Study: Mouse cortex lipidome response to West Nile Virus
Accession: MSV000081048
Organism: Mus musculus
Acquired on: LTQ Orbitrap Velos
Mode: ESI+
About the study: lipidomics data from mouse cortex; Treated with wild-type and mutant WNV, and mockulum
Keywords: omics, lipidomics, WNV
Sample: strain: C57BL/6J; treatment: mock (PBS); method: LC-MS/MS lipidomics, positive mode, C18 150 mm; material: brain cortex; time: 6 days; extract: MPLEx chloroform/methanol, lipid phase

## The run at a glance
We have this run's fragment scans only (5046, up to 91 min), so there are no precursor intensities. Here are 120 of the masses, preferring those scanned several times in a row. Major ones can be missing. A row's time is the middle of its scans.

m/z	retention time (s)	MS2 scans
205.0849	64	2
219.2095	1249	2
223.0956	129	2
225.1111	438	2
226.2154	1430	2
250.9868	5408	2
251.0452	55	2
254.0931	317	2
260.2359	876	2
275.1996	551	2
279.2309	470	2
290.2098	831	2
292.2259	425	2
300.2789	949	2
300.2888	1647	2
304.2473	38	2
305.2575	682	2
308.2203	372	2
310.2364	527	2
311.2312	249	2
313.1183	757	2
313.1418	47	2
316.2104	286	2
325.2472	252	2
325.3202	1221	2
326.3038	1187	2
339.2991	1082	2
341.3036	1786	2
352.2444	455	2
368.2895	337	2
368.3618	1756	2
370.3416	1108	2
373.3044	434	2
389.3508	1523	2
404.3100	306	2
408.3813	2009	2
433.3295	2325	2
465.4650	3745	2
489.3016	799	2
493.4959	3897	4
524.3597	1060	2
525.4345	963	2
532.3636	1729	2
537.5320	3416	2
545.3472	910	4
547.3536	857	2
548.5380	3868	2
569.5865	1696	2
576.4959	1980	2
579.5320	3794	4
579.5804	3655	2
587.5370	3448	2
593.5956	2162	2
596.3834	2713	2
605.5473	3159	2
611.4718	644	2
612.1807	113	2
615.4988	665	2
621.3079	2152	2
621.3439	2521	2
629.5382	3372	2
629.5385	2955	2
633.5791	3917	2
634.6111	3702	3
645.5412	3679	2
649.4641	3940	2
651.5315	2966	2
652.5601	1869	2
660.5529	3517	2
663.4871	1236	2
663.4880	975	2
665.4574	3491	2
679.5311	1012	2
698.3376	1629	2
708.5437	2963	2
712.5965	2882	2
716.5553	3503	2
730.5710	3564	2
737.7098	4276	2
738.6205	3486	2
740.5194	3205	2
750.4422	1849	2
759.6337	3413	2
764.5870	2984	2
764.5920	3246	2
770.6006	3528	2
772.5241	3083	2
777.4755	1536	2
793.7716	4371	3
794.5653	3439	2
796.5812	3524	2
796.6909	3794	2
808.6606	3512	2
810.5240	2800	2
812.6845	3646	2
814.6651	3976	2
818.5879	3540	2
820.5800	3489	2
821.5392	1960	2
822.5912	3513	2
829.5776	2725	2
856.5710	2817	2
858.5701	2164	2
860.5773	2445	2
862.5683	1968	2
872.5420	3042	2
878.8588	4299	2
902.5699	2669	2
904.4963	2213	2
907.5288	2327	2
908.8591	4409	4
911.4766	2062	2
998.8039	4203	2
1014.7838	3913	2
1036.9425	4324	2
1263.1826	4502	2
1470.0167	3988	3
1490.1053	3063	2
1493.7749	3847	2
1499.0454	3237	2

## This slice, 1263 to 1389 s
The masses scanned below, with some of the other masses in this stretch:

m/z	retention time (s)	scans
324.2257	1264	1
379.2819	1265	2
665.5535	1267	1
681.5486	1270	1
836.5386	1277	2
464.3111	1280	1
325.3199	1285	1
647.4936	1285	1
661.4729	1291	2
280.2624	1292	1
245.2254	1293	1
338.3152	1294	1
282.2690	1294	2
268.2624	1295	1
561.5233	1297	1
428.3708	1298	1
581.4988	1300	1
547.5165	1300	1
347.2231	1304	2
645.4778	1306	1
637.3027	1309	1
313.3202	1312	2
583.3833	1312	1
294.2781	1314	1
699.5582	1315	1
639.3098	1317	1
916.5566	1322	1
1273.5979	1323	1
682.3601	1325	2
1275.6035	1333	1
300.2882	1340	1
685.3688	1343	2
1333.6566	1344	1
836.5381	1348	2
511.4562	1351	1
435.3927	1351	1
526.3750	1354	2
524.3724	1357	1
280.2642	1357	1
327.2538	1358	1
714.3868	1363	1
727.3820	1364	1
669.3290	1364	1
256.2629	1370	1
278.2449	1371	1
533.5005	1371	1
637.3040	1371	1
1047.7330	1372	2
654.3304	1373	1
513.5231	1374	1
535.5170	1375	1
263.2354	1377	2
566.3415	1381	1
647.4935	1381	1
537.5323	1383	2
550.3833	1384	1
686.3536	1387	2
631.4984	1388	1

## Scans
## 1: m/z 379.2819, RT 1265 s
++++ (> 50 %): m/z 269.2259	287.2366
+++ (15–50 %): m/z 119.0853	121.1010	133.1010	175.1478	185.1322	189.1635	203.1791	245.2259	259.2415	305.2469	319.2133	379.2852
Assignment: Likely formula C23H38O4 ([M+H]+, ion C23H39O4+).
Peak formulas, by exact mass: 119.0853 C9H11+ | 121.1010 C9H13+ | 133.1010 C10H13+ | 175.1478 C13H19+ | 185.1322 C14H17+ | 189.1635 C14H21+ (loss of C9H18O4) | 203.1791 C15H23+ (loss of C8H16O4) | 245.2259 C18H29+ (loss of C5H10O4) | 259.2415 C19H31+ (loss of C4H8O4) | 269.2259 C20H29+ | 287.2366 C20H31O+ (loss of C3H8O3) | 305.2469 C20H33O2+ (loss of C3H6O2) | 379.2852 C23H39O4+ precursor

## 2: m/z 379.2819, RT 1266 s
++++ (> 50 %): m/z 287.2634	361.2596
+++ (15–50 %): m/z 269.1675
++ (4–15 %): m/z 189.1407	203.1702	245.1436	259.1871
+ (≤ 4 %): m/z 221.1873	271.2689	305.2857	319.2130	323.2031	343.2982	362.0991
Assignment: The ion is C23H39O4+. A better scan would help confirm this. Some main peaks are unassigned, so the spectrum may be mixed.

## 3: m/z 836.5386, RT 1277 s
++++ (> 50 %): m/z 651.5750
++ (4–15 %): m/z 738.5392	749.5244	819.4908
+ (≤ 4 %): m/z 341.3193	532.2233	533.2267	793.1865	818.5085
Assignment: The ion is C46H79NO10P+. A better scan would help confirm this.

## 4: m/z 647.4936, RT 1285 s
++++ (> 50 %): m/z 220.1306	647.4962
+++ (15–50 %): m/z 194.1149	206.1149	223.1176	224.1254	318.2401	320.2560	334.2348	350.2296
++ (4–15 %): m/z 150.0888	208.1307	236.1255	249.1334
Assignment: Tentative composition C36H68N2NaO6+.
Peak formulas, by exact mass: 150.0888 C7H13NNaO+ | 194.1149 C9H17NNaO2+ | 206.1149 C10H17NNaO2+ | 208.1307 C10H19NNaO2+ | 220.1306 C11H19NNaO2+ | 223.1176 C9H19O6+ | 224.1254 C10H19NNaO3+ | 236.1255 C11H19NNaO3+ | 249.1334 C11H21O6+ | 318.2401 C18H33NNaO2+ | 320.2560 C18H35NNaO2+ | 334.2348 C18H33NNaO3+ | 350.2296 C18H33NNaO4+ | 647.4962 C36H68N2NaO6+ precursor

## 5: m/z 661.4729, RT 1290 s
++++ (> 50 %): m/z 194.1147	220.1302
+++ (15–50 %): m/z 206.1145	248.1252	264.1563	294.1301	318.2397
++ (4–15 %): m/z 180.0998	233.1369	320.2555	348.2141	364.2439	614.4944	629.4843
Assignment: Candidate ion formulas, none certain: C36H66N2NaO7+, score 0.55. If right, neutral C36H66N2O7, [M+Na]+. If C36H66N2NaO7+: peaks explained: 364.2439 C19H35NNaO4+, 348.2141 C18H31NNaO4+, 320.2555 C18H35NNaO2+, 318.2397 C18H33NNaO2+, 294.1301 C13H21NNaO5+, 264.1563 C13H23NNaO3+, 248.1252 C12H19NNaO3+, 220.1302 C11H19NNaO2+, 206.1145 C10H17NNaO2+, 194.1147 C9H17NNaO2+, 180.0998 C8H15NNaO2+.

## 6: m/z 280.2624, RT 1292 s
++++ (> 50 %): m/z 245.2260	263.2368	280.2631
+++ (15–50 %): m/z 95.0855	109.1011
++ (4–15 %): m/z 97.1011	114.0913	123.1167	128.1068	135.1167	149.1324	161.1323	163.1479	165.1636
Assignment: Tentatively the lipid FA 18:2 amide (C18H33NO, [M+H]+).
Peak formulas, by exact mass: 95.0855 C7H11+ (loss of C11H23NO) | 97.1011 C7H13+ (loss of C11H21NO) | 109.1011 C8H13+ (loss of C10H21NO) | 114.0913 C6H12NO+ (loss of C12H22) | 123.1167 C9H15+ (loss of C9H19NO) | 128.1068 C7H14NO+ (loss of C11H20) | 135.1167 C10H15+ (loss of C8H19NO) | 149.1324 C11H17+ (loss of C7H17NO) | 163.1479 C12H19+ (loss of C6H15NO) | 165.1636 C12H21+ (loss of C6H13NO) | 245.2260 C18H29+ (loss of H2O + NH3) | 263.2368 C18H31O+ (loss of NH3) | 280.2631 C18H34NO+ precursor

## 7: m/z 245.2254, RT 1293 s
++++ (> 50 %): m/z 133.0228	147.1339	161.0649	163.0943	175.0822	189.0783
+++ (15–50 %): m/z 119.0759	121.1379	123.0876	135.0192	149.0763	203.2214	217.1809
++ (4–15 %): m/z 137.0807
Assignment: The ion is C18H29+. A better scan would help confirm this. Some main peaks are unassigned, so the spectrum may be mixed.

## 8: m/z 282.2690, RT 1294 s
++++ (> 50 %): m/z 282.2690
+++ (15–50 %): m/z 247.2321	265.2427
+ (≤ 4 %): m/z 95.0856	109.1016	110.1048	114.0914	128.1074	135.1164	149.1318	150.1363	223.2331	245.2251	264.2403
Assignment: The ion is C18H34NO+. The selected precursor is its M+2 isotope peak.

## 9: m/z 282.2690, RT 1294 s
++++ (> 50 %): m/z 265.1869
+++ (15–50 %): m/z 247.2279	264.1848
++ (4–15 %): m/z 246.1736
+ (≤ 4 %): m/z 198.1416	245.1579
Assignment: Tentative composition C18H34NO+. The selected precursor is its M+2 isotope peak.

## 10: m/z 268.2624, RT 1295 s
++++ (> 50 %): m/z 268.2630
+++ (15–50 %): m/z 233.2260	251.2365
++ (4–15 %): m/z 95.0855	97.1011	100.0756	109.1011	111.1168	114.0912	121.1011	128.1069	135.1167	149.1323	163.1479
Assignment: Probably FA 17:1 amide, C17H33NO, as [M+H]+.
Peak formulas, by exact mass: 95.0855 C7H11+ (loss of C10H23NO) | 97.1011 C7H13+ (loss of C10H21NO) | 100.0756 C5H10NO+ (loss of C12H24) | 109.1011 C8H13+ (loss of C9H21NO) | 111.1168 C8H15+ (loss of C9H19NO) | 114.0912 C6H12NO+ (loss of C11H22) | 121.1011 C9H13+ | 128.1069 C7H14NO+ (loss of C10H20) | 135.1167 C10H15+ | 233.2260 C17H29+ (loss of H2O + NH3) | 251.2365 C17H31O+ (loss of NH3) | 268.2630 C17H34NO+ precursor

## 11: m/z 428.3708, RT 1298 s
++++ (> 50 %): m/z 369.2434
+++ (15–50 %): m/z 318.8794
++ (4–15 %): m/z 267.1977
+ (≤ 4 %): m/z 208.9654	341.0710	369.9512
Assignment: Tentative composition C25H50NO4+. A better scan would help confirm this. Some main peaks are unassigned, so the spectrum may be mixed.

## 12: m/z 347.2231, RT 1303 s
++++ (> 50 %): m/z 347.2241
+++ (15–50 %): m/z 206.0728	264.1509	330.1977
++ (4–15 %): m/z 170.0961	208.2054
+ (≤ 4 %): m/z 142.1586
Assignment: Tentative composition C21H32ClN2+.
Peak formulas, by exact mass: 142.1586 C9H20N+ | 170.0961 C12H12N+ (loss of C9H20ClN) | 206.0728 C12H13ClN+ (loss of C9H19N) | 208.2054 C14H26N+ (loss of C7H6ClN) | 264.1509 C16H23ClN+ (loss of C5H9N) | 330.1977 C21H29ClN+ (loss of NH3) | 347.2241 C21H32ClN2+ precursor

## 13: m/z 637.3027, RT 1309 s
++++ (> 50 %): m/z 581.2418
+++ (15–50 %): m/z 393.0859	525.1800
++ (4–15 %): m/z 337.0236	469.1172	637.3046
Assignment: Precursor loses C4H8 to 581.2418. Candidate ion formulas, none certain: C27H50NaO15+, score 0.37.

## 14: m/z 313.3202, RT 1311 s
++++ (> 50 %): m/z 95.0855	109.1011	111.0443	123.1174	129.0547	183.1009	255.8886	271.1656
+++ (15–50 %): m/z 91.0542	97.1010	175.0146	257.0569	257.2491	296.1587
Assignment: By mass alone: 111.0443 C6H7O2+, 109.1011 C8H13+, 97.1010 C7H13+, 95.0855 C7H11+, 91.0542 C7H7+.

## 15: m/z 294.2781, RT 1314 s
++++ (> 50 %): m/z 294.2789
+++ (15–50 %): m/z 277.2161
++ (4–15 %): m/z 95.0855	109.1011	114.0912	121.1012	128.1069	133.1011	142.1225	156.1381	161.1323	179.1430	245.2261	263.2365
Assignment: The ion is C19H36NO+.
Peak formulas, by exact mass: 95.0855 C7H11+ (loss of C12H25NO) | 109.1011 C8H13+ (loss of C11H23NO) | 114.0912 C6H12NO+ (loss of C13H24) | 121.1012 C9H13+ (loss of C10H23NO) | 128.1069 C7H14NO+ (loss of C12H22) | 133.1011 C10H13+ | 142.1225 C8H16NO+ (loss of C11H20) | 156.1381 C9H18NO+ (loss of C10H18) | 161.1323 C12H17+ | 179.1430 C12H19O+ (loss of C7H17N) | 245.2261 C18H29+ | 263.2365 C18H31O+ (loss of CH5N) | 294.2789 C19H36NO+ precursor

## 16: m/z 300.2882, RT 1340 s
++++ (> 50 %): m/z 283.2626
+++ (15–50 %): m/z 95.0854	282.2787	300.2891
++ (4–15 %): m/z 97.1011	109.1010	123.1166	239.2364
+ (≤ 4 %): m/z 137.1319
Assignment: Likely Palmitoylethanolamide, CCCCCCCCCCCCCCCC(=O)NCCO or a close isomer (C18H37NO2, [M+H]+). Likely class: Organonitrogen compounds.
Peak formulas, by exact mass: 95.0854 C7H11+ | 97.1011 C7H13+ | 109.1010 C8H13+ | 123.1166 C9H15+ | 239.2364 C16H31O+ (loss of C2H7NO) | 282.2787 C18H36NO+ (loss of H2O) | 283.2626 C18H35O2+ (loss of NH3) | 300.2891 C18H38NO2+ precursor

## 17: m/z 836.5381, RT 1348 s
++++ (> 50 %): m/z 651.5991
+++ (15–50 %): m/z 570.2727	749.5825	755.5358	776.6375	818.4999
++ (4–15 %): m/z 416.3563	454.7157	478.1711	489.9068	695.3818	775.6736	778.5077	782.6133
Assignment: The ion is C46H79NO10P+. A better scan would help confirm this.

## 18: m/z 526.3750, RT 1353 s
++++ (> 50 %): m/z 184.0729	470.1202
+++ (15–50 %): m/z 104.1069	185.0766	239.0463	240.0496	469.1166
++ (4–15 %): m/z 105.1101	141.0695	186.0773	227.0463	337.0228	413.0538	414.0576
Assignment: Tentative composition C26H55NO7P+. The selected precursor is its M+2 isotope peak.

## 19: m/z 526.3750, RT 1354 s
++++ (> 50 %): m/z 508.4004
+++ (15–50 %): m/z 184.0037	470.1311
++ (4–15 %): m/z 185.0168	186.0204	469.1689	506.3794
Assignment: Tentative composition C26H55NO7P+. The selected precursor is its M+2 isotope peak.

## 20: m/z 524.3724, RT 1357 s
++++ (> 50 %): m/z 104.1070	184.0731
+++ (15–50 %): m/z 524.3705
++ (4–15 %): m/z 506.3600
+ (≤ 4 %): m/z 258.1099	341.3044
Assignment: Candidate ion formulas, none certain: C33H50NO4+, score 0.87. If C33H50NO4+: assigned product ions: 506.3600 C33H48NO3+, 104.1070 C5H14NO+.

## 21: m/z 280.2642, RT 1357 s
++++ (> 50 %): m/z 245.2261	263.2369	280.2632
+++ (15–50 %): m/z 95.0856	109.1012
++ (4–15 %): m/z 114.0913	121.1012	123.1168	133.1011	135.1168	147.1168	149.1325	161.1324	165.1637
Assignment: By mass alone: 165.1637 C12H21+, 149.1325 C11H17+, 135.1168 C10H15+, 123.1168 C9H15+, 121.1012 C9H13+, 114.0913 C6H12NO+, 109.1012 C8H13+, 95.0856 C7H11+.

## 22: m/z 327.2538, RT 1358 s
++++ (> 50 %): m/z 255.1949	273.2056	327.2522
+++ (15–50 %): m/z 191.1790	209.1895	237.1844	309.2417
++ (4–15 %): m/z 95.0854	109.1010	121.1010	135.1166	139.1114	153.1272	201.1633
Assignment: By mass alone: 153.1272 C10H17O+, 139.1114 C9H15O+, 135.1166 C10H15+, 121.1010 C9H13+, 109.1010 C8H13+, 95.0854 C7H11+.

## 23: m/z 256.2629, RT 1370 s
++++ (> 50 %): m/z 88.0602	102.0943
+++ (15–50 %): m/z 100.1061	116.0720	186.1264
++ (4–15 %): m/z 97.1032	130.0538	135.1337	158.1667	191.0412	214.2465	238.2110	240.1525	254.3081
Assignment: Tentative composition C16H34NO+. A better scan would help confirm this.

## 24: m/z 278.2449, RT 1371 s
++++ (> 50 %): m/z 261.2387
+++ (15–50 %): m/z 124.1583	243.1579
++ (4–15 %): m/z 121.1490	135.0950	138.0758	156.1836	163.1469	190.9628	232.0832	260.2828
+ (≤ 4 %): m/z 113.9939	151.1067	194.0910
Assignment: Tentative composition C16H33NNaO+. Another ion of the same compound would help confirm this. Some main peaks are unassigned, so the spectrum may be mixed.

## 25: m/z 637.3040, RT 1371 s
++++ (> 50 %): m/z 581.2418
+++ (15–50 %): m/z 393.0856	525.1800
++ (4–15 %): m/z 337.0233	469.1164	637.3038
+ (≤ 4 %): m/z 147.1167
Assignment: Precursor loses C4H8 to 581.2418. Candidate ion formulas, none certain: C29H49O15+, score 0.88. If right, neutral C29H48O15, [M+H]+. If C29H49O15+: assigned ions: 581.2418 C25H41O15+, 525.1800 C21H33O15+, 469.1164 C17H25O15+, 393.0856 C11H21O15+.

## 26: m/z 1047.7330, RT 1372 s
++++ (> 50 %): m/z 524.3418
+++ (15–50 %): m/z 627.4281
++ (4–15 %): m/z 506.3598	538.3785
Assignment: The ion is C52H109N2O14P2+. A better scan would help confirm this. Some main peaks are unassigned, so the spectrum may be mixed.

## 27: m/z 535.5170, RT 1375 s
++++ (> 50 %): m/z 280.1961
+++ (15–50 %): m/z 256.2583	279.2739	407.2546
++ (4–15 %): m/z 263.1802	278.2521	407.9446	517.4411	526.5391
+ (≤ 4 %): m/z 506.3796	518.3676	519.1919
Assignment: The ion is C34H67N2O2+. A better scan would help confirm this.

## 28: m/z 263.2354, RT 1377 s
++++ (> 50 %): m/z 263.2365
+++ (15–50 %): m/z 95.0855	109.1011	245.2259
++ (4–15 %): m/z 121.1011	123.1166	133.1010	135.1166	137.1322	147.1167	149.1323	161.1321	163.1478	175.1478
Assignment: The ion is C18H31O+. Likely class: Fatty Acyls.
Peak formulas, by exact mass: 95.0855 C7H11+ (loss of C11H20O) | 109.1011 C8H13+ (loss of C10H18O) | 121.1011 C9H13+ (loss of C9H18O) | 123.1166 C9H15+ (loss of C9H16O) | 133.1010 C10H13+ (loss of C8H18O) | 135.1166 C10H15+ (loss of C8H16O) | 137.1322 C10H17+ (loss of C8H14O) | 147.1167 C11H15+ (loss of C7H16O) | 149.1323 C11H17+ (loss of C7H14O) | 161.1321 C12H17+ (loss of C6H14O) | 163.1478 C12H19+ (loss of C6H12O) | 175.1478 C13H19+ (loss of C5H12O) | 245.2259 C18H29+ (loss of H2O) | 263.2365 C18H31O+ precursor

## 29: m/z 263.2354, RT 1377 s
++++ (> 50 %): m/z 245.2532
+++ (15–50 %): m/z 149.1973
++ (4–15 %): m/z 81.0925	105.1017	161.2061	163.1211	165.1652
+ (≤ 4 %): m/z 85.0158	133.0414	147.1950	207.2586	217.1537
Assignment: The ion is C18H31O+. A better scan would help confirm this. Some main peaks are unassigned, so the spectrum may be mixed.

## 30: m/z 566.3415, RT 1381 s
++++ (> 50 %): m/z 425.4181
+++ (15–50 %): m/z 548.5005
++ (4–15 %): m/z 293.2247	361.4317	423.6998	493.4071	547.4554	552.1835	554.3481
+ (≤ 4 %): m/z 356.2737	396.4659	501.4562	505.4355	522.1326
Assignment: The ion is C27H53NO9P+. A better scan would help confirm this.

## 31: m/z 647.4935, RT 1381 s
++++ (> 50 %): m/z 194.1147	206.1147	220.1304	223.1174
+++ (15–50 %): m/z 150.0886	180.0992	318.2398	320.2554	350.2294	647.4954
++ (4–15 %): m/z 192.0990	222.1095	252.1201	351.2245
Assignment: Tentative composition C36H68N2NaO6+.
Peak formulas, by exact mass: 150.0886 C7H13NNaO+ | 180.0992 C8H15NNaO2+ | 192.0990 C9H15NNaO2+ | 194.1147 C9H17NNaO2+ | 206.1147 C10H17NNaO2+ | 220.1304 C11H19NNaO2+ | 222.1095 C10H17NNaO3+ | 223.1174 C9H19O6+ | 252.1201 C11H19NNaO4+ | 318.2398 C18H33NNaO2+ | 320.2554 C18H35NNaO2+ | 350.2294 C18H33NNaO4+ | 351.2245 C17H32N2NaO4+ | 647.4954 C36H68N2NaO6+ precursor

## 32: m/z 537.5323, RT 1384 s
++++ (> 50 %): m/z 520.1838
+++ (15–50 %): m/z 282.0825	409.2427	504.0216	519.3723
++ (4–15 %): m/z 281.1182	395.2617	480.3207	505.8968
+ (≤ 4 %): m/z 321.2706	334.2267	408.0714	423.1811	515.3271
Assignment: The ion is C34H69N2O2+. A better scan would help confirm this. Some main peaks are unassigned, so the spectrum may be mixed.

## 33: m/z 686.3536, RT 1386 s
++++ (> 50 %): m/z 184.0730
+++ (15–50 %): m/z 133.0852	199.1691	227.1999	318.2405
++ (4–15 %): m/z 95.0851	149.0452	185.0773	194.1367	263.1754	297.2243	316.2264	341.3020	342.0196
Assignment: By mass alone: 95.0851 C7H11+.

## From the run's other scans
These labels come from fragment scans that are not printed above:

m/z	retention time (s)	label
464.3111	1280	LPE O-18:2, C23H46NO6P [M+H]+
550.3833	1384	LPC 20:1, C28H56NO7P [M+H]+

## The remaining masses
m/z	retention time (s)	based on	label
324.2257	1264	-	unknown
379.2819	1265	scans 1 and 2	probably C23H38O4 [M+H]+
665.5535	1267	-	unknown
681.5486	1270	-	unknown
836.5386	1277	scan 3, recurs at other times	probably C46H79NO10P+ (perhaps background, or a peak's tail)
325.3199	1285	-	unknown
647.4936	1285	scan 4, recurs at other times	tentatively C36H68N2NaO6+ (perhaps background, or a peak's tail)
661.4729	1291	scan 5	unknown
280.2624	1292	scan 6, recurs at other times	tentatively FA 18:2 amide, C18H33NO [M+H]+ (perhaps background, or a peak's tail)
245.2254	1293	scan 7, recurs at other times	probably C18H29+ (the spectrum may be mixed) (perhaps background, or a peak's tail)
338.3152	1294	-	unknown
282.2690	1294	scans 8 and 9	perhaps an isotope peak of C18H34NO+
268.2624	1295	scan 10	likely FA 17:1 amide, C17H33NO [M+H]+, usually a lab contaminant
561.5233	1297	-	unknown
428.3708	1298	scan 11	tentatively C25H50NO4+ (the spectrum may be mixed)
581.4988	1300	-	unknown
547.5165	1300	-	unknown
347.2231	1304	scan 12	tentatively C21H32ClN2+
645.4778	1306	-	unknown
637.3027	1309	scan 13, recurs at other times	unknown (perhaps background, or a peak's tail)
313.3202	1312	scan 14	unknown
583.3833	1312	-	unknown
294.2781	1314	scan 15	C19H36NO+
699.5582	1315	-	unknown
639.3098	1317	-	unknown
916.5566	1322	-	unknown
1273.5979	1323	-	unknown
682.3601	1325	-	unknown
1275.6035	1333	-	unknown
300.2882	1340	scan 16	likely Palmitoylethanolamide or an isomer, C18H37NO2 [M+H]+
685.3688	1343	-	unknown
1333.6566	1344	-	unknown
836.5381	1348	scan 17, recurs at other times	probably C46H79NO10P+ (perhaps background, or a peak's tail)
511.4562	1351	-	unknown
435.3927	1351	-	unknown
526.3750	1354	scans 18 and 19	perhaps an isotope peak of C26H55NO7P+
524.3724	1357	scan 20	unknown
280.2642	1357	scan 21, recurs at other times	unknown (perhaps background, or a peak's tail)
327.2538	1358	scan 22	unknown
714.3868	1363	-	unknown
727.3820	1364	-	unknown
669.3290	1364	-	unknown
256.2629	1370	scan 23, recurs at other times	tentatively C16H34NO+ (perhaps background, or a peak's tail)
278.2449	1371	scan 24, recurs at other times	tentatively C16H33NNaO+ (the spectrum may be mixed) (perhaps background, or a peak's tail)
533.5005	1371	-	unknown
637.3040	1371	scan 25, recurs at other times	unknown (perhaps background, or a peak's tail)
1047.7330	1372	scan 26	probably C52H109N2O14P2+ (the spectrum may be mixed)
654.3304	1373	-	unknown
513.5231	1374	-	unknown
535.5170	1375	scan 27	probably C34H67N2O2+
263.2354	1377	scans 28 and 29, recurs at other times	C18H31O+ (perhaps background, or a peak's tail)
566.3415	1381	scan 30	probably C27H53NO9P+
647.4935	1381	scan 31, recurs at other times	tentatively C36H68N2NaO6+ (perhaps background, or a peak's tail)
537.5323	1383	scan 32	probably C34H69N2O2+ (the spectrum may be mixed)
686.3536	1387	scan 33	unknown
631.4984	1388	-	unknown